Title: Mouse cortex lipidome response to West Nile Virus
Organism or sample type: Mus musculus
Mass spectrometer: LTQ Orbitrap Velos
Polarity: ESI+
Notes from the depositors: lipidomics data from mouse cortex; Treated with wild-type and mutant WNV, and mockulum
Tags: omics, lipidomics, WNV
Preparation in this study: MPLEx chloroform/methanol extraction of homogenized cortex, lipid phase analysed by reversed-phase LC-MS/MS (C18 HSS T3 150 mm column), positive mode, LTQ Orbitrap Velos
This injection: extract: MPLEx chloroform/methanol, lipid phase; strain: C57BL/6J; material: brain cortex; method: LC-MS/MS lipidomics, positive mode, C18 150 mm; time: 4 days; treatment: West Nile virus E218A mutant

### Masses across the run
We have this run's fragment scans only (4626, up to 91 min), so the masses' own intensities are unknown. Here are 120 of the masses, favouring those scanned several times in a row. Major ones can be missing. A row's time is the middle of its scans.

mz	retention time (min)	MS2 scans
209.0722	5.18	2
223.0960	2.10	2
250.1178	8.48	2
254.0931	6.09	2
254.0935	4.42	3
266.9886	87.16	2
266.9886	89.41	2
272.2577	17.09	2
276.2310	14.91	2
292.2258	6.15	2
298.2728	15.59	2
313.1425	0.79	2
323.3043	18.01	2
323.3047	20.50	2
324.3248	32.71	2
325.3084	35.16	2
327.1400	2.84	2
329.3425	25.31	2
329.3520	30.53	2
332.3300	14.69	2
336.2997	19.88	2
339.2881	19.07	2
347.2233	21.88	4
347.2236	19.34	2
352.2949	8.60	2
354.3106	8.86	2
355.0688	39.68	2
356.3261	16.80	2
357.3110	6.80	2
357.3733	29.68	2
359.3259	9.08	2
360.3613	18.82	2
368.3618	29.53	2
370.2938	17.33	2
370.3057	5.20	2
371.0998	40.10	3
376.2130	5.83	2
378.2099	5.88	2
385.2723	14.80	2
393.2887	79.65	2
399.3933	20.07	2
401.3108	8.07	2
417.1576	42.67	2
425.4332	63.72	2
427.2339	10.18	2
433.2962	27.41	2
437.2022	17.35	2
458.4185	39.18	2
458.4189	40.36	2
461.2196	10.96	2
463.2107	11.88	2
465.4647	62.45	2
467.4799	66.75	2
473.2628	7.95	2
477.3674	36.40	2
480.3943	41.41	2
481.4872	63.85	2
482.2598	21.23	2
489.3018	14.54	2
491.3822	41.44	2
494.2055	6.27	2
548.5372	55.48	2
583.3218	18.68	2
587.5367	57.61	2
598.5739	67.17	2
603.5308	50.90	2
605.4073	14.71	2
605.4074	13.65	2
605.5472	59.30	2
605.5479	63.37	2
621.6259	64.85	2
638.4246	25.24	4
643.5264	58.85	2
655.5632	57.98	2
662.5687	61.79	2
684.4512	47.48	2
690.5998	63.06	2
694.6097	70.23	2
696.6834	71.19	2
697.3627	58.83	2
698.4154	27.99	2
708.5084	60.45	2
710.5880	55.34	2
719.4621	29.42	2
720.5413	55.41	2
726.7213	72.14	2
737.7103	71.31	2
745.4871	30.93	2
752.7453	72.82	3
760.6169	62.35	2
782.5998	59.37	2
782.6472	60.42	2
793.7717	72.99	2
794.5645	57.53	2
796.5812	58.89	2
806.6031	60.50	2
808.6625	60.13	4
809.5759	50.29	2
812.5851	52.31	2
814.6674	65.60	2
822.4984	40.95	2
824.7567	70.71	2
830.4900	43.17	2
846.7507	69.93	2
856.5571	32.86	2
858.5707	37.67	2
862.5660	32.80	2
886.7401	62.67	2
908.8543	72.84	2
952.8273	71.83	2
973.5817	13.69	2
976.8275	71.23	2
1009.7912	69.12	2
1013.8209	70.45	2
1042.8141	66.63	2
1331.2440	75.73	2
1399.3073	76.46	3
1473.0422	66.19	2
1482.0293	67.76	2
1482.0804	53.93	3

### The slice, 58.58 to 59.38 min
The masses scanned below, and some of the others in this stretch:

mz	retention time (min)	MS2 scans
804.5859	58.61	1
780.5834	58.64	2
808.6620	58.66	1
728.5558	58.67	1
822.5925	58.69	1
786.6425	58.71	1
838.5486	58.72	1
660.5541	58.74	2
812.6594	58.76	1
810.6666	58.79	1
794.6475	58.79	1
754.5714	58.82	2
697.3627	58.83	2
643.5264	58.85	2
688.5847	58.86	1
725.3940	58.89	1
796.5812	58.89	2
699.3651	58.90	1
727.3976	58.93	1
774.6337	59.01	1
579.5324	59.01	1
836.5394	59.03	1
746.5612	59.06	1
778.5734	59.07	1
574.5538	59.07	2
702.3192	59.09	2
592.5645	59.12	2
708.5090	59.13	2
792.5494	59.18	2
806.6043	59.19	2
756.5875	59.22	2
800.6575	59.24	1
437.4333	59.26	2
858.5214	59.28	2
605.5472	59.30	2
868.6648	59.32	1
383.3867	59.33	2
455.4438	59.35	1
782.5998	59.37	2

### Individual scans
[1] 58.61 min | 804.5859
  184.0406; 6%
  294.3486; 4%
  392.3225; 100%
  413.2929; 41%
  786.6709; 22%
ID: Best ion formula, uncertain: C47H83NO7P+. A better scan would help confirm this.

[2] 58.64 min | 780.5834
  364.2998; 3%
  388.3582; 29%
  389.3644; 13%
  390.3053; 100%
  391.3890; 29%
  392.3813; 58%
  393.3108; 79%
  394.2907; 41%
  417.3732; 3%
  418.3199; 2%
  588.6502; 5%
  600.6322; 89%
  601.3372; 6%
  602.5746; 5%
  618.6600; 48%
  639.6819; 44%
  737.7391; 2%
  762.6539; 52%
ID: Best ion formula, uncertain: C45H83NO7P+. A better scan would help confirm this. Some main peaks are unassigned, so the spectrum may be mixed.

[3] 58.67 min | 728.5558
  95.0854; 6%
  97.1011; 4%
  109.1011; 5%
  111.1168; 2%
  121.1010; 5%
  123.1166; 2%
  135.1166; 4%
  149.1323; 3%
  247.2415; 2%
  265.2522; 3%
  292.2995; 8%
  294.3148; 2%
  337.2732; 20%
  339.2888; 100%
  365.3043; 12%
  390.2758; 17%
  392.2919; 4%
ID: Likely formula C41H78NO7P ([M+H]+, ion C41H79NO7P+). Likely class: Glycerophospholipids.
Peak formulas, by exact mass: 392.2919 C20H43NO4P+; 390.2758 C20H41NO4P+; 365.3043 C23H41O3+; 339.2888 C21H39O3+; 337.2732 C21H37O3+; 292.2995 C20H38N+; 135.1166 C10H15+; 121.1010 C9H13+; 109.1011 C8H13+; 97.1011 C7H13+; 95.0854 C7H11+

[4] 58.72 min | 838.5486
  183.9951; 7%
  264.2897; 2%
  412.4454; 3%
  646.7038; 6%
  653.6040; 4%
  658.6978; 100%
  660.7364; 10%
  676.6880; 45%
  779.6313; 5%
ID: Best ion formula, uncertain: C46H79NO10P+. The selected precursor is its M+2 isotope peak.

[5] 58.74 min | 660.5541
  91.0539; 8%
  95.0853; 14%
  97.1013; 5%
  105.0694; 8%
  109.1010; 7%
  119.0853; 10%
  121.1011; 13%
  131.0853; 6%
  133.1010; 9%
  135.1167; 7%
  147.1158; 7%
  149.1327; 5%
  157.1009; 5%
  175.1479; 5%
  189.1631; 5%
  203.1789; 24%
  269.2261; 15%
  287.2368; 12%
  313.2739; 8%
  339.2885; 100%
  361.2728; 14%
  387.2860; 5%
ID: Best ion formula, uncertain: C41H74NO5+.
Peak formulas, by exact mass: 361.2728 C23H37O3+; 339.2885 C21H39O3+; 313.2739 C19H37O3+; 287.2368 C20H31O+; 269.2261 C20H29+; 203.1789 C15H23+; 189.1631 C14H21+; 175.1479 C13H19+; 157.1009 C12H13+; 149.1327 C11H17+; 147.1158 C11H15+; 135.1167 C10H15+; 133.1010 C10H13+; 131.0853 C10H11+; 121.1011 C9H13+; 119.0853 C9H11+; 109.1010 C8H13+; 105.0694 C8H9+; 97.1013 C7H13+; 95.0853 C7H11+; 91.0539 C7H7+

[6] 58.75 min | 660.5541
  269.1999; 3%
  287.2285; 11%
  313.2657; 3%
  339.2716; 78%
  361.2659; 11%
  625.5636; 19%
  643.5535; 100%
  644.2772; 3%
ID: Best ion formula, uncertain: C41H74NO5+. A better scan would help confirm this.

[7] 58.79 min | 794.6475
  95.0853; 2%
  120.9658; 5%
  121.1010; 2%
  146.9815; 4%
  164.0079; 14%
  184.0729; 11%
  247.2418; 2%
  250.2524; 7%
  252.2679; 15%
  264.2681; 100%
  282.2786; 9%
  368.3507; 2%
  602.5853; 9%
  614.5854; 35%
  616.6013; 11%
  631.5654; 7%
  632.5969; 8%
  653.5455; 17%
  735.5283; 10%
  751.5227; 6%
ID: Fragments are those of a hexosylceramide. Mass fits HexCer 18:1;O2/23:2, C47H87NO8, as [M+H]+.
Peak formulas, by exact mass: 632.5969 C41H78NO3+; 631.5654 C41H75O4+; 616.6013 C41H78NO2+; 614.5854 C41H76NO2+; 602.5853 C40H76NO2+; 282.2786 C18H36NO+; 264.2681 C18H34N+; 252.2679 C17H34N+; 250.2524 C17H32N+

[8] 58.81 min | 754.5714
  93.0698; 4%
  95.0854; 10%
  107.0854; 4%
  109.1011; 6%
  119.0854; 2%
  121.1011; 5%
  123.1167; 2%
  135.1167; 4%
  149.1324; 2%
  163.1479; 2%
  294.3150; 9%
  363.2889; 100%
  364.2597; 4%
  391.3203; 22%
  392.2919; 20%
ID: The ion is C43H81NO7P+. Likely class: Glycerophospholipids.
Peak formulas, by exact mass: 392.2919 C20H43NO4P+; 391.3203 C25H43O3+; 364.2597 C18H39NO4P+; 363.2889 C23H39O3+; 294.3150 C20H40N+; 121.1011 C9H13+; 109.1011 C8H13+; 95.0854 C7H11+

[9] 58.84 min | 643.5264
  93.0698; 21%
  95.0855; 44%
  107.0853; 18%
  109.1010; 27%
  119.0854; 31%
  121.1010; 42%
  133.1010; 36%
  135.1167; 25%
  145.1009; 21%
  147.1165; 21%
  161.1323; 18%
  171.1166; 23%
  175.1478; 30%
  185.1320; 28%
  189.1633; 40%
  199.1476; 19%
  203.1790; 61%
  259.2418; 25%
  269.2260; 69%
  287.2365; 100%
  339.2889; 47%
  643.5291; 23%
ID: Likely formula C41H70O5 ([M+H]+, ion C41H71O5+). Likely class: Glycerolipids.
Peak formulas, by exact mass: 643.5291 C41H71O5+ precursor; 339.2889 C21H39O3+; 287.2365 C20H31O+; 269.2260 C20H29+; 259.2418 C19H31+; 203.1790 C15H23+; 199.1476 C15H19+; 189.1633 C14H21+; 185.1320 C14H17+; 175.1478 C13H19+; 171.1166 C13H15+; 161.1323 C12H17+; 147.1165 C11H15+; 145.1009 C11H13+; 135.1167 C10H15+; 133.1010 C10H13+; 121.1010 C9H13+; 119.0854 C9H11+; 109.1010 C8H13+; 107.0853 C8H11+; 95.0855 C7H11+; 93.0698 C7H9+

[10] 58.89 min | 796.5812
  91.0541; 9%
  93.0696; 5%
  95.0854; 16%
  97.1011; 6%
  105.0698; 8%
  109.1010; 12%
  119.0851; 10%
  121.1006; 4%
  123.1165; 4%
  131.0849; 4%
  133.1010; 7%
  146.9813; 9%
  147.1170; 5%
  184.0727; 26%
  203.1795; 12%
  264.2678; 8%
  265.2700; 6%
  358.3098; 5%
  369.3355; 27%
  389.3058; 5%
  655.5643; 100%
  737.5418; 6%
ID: The ion is C45H83NO8P+. Likely class: Glycerophospholipids.
Peak formulas, by exact mass: 655.5643 C43H75O4+; 389.3058 C25H41O3+; 369.3355 C23H45O3+; 358.3098 C24H40NO+; 264.2678 C18H34N+; 203.1795 C15H23+; 184.0727 C5H15NO4P+; 147.1170 C11H15+; 133.1010 C10H13+; 131.0849 C10H11+; 123.1165 C9H15+; 121.1006 C9H13+; 119.0851 C9H11+; 109.1010 C8H13+; 105.0698 C8H9+; 97.1011 C7H13+; 95.0854 C7H11+; 93.0696 C7H9+; 91.0541 C7H7+

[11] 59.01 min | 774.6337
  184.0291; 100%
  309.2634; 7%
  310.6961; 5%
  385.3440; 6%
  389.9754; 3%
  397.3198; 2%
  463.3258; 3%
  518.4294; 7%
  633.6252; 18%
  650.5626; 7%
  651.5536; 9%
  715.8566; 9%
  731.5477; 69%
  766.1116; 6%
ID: The ion is C44H89NO7P+. A better scan would help confirm this.

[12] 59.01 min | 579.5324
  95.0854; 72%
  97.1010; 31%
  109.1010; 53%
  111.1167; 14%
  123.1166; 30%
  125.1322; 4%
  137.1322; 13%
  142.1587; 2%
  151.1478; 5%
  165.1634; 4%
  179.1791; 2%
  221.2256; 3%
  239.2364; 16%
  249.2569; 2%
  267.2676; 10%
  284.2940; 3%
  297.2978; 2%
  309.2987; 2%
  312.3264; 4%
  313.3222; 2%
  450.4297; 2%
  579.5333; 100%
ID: Best ion formula, uncertain: C37H71O4+.
Peak formulas, by exact mass: 579.5333 C37H71O4+ precursor; 267.2676 C18H35O+; 239.2364 C16H31O+; 221.2256 C16H29+; 165.1634 C12H21+; 151.1478 C11H19+; 137.1322 C10H17+; 125.1322 C9H17+; 123.1166 C9H15+; 111.1167 C8H15+; 109.1010 C8H13+; 97.1010 C7H13+; 95.0854 C7H11+

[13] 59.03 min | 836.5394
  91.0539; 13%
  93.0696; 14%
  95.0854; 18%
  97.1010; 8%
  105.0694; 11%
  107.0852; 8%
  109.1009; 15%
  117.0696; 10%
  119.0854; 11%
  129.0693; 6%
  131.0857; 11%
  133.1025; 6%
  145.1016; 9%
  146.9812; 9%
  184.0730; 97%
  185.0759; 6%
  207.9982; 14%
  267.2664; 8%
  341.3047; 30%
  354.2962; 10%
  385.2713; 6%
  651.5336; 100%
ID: Tentatively the lipid PS 40:6 (C46H78NO10P, [M+H]+).
Peak formulas, by exact mass: 341.3047 C21H41O3+; 184.0730 C5H15NO4P+; 145.1016 C11H13+; 131.0857 C10H11+; 129.0693 C10H9+; 119.0854 C9H11+; 117.0696 C9H9+; 109.1009 C8H13+; 107.0852 C8H11+; 105.0694 C8H9+; 97.1010 C7H13+; 95.0854 C7H11+; 93.0696 C7H9+; 91.0539 C7H7+

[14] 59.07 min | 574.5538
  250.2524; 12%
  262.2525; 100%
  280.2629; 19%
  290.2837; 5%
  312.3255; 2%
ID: The ion is C38H72NO2+. Likely class: Fatty Acyls.
Peak formulas, by exact mass: 290.2837 C20H36N+; 280.2629 C18H34NO+; 262.2525 C18H32N+; 250.2524 C17H32N+

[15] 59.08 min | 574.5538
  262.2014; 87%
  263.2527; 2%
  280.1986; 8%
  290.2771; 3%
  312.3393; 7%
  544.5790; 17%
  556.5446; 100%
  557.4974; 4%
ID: The ion is C38H72NO2+. A better scan would help confirm this. Some main peaks are unassigned, so the spectrum may be mixed.

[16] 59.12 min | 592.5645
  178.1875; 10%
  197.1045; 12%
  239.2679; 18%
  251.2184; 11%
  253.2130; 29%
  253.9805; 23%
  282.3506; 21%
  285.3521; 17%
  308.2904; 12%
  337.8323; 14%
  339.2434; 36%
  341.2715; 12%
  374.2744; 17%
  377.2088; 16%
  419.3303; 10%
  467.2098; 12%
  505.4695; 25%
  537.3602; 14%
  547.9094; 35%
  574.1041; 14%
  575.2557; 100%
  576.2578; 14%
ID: The ion is C38H74NO3+. A better scan would help confirm this. Some main peaks are unassigned, so the spectrum may be mixed.

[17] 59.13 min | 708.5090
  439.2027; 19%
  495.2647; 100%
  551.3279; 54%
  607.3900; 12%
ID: Tentative formulas, best first: C44H71NO4P+, score 0.12. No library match.

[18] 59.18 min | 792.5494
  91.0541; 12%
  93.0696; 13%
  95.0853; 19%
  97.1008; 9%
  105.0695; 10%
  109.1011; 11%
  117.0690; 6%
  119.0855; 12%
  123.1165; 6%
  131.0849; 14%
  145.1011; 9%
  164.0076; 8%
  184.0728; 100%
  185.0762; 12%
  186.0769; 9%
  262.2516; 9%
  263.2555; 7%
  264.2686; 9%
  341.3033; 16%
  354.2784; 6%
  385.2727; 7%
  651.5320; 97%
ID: The ion is C45H79NO8P+.
Peak formulas, by exact mass: 385.2727 C25H37O3+; 354.2784 C24H36NO+; 341.3033 C21H41O3+; 264.2686 C18H34N+; 262.2516 C18H32N+; 184.0728 C5H15NO4P+; 145.1011 C11H13+; 131.0849 C10H11+; 123.1165 C9H15+; 119.0855 C9H11+; 117.0690 C9H9+; 109.1011 C8H13+; 105.0695 C8H9+; 97.1008 C7H13+; 95.0853 C7H11+; 93.0696 C7H9+; 91.0541 C7H7+

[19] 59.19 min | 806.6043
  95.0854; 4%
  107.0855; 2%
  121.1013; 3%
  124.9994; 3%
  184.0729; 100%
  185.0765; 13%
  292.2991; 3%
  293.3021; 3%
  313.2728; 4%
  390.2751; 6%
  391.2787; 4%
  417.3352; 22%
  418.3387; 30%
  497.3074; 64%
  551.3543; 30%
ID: Best ion formula, uncertain: C47H85NO7P+. A better scan would help confirm this.

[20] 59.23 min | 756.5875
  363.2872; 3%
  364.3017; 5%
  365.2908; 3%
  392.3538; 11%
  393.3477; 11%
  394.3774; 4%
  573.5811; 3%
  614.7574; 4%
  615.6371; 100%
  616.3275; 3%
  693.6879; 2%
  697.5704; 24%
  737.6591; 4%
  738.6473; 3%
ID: The ion is C43H83NO7P+. A better scan would help confirm this.

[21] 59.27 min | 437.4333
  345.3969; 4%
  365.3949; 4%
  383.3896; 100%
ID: Best ion formula, uncertain: C29H57O2+. Another ion of the same compound would help confirm this.

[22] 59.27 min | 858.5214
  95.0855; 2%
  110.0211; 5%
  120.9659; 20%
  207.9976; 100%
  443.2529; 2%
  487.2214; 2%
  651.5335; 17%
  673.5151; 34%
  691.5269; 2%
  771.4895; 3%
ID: Likely formula C46H78NO10P ([M+Na]+, ion C46H78NNaO10P+).
Peak formulas, by exact mass: 207.9976 C3H8NNaO6P+; 110.0211 C3H5NNaO2+

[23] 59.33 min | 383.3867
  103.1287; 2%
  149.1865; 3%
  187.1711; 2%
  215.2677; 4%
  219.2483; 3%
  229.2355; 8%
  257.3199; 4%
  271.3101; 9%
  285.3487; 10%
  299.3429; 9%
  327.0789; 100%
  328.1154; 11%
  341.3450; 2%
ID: Best ion formula, uncertain: C25H51O2+. A better scan would help confirm this. Some main peaks are unassigned, so the spectrum may be mixed.

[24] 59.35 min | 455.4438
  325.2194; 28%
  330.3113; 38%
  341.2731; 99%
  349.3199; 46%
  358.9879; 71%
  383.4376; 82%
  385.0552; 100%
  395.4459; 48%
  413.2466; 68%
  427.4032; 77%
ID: Best ion formula, uncertain: C29H59O3+. A better scan would help confirm this.

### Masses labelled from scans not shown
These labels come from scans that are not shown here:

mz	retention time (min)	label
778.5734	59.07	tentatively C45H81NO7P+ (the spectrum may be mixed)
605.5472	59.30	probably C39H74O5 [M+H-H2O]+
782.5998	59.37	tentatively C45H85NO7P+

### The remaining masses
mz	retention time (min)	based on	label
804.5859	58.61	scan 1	tentatively C47H83NO7P+
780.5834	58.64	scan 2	tentatively C45H83NO7P+ (the spectrum may be mixed)
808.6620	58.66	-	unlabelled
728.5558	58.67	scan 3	probably C41H78NO7P [M+H]+
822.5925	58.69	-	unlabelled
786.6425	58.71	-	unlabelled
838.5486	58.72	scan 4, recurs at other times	perhaps an isotope peak of C46H79NO10P+ (perhaps background, or a peak's tail)
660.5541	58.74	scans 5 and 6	tentatively C41H74NO5+
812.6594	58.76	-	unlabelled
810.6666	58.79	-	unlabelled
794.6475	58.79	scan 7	HexCer 18:1;O2/23:2, C47H87NO8 [M+H]+
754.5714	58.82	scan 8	C43H81NO7P+
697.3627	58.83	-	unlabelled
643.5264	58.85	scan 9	probably C41H70O5 [M+H]+
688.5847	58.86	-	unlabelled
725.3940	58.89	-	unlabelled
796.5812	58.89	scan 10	C45H83NO8P+
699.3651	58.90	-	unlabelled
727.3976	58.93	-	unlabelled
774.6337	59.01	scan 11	probably C44H89NO7P+
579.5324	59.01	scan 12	tentatively C37H71O4+
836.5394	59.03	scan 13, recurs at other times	tentatively PS 40:6, C46H78NO10P [M+H]+ (perhaps background, or a peak's tail)
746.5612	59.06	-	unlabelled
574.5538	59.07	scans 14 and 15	C38H72NO2+
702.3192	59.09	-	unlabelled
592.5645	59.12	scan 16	probably C38H74NO3+ (the spectrum may be mixed)
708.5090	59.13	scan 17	unlabelled
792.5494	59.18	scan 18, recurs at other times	C45H79NO8P+ (perhaps background, or a peak's tail)
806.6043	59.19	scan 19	tentatively C47H85NO7P+
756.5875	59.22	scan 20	probably C43H83NO7P+
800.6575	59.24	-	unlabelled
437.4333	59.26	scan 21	tentatively C29H57O2+
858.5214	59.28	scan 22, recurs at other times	probably C46H78NO10P [M+Na]+ (perhaps background, or a peak's tail)
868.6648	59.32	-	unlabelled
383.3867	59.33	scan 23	tentatively C25H51O2+ (the spectrum may be mixed)
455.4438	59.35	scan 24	tentatively C29H59O3+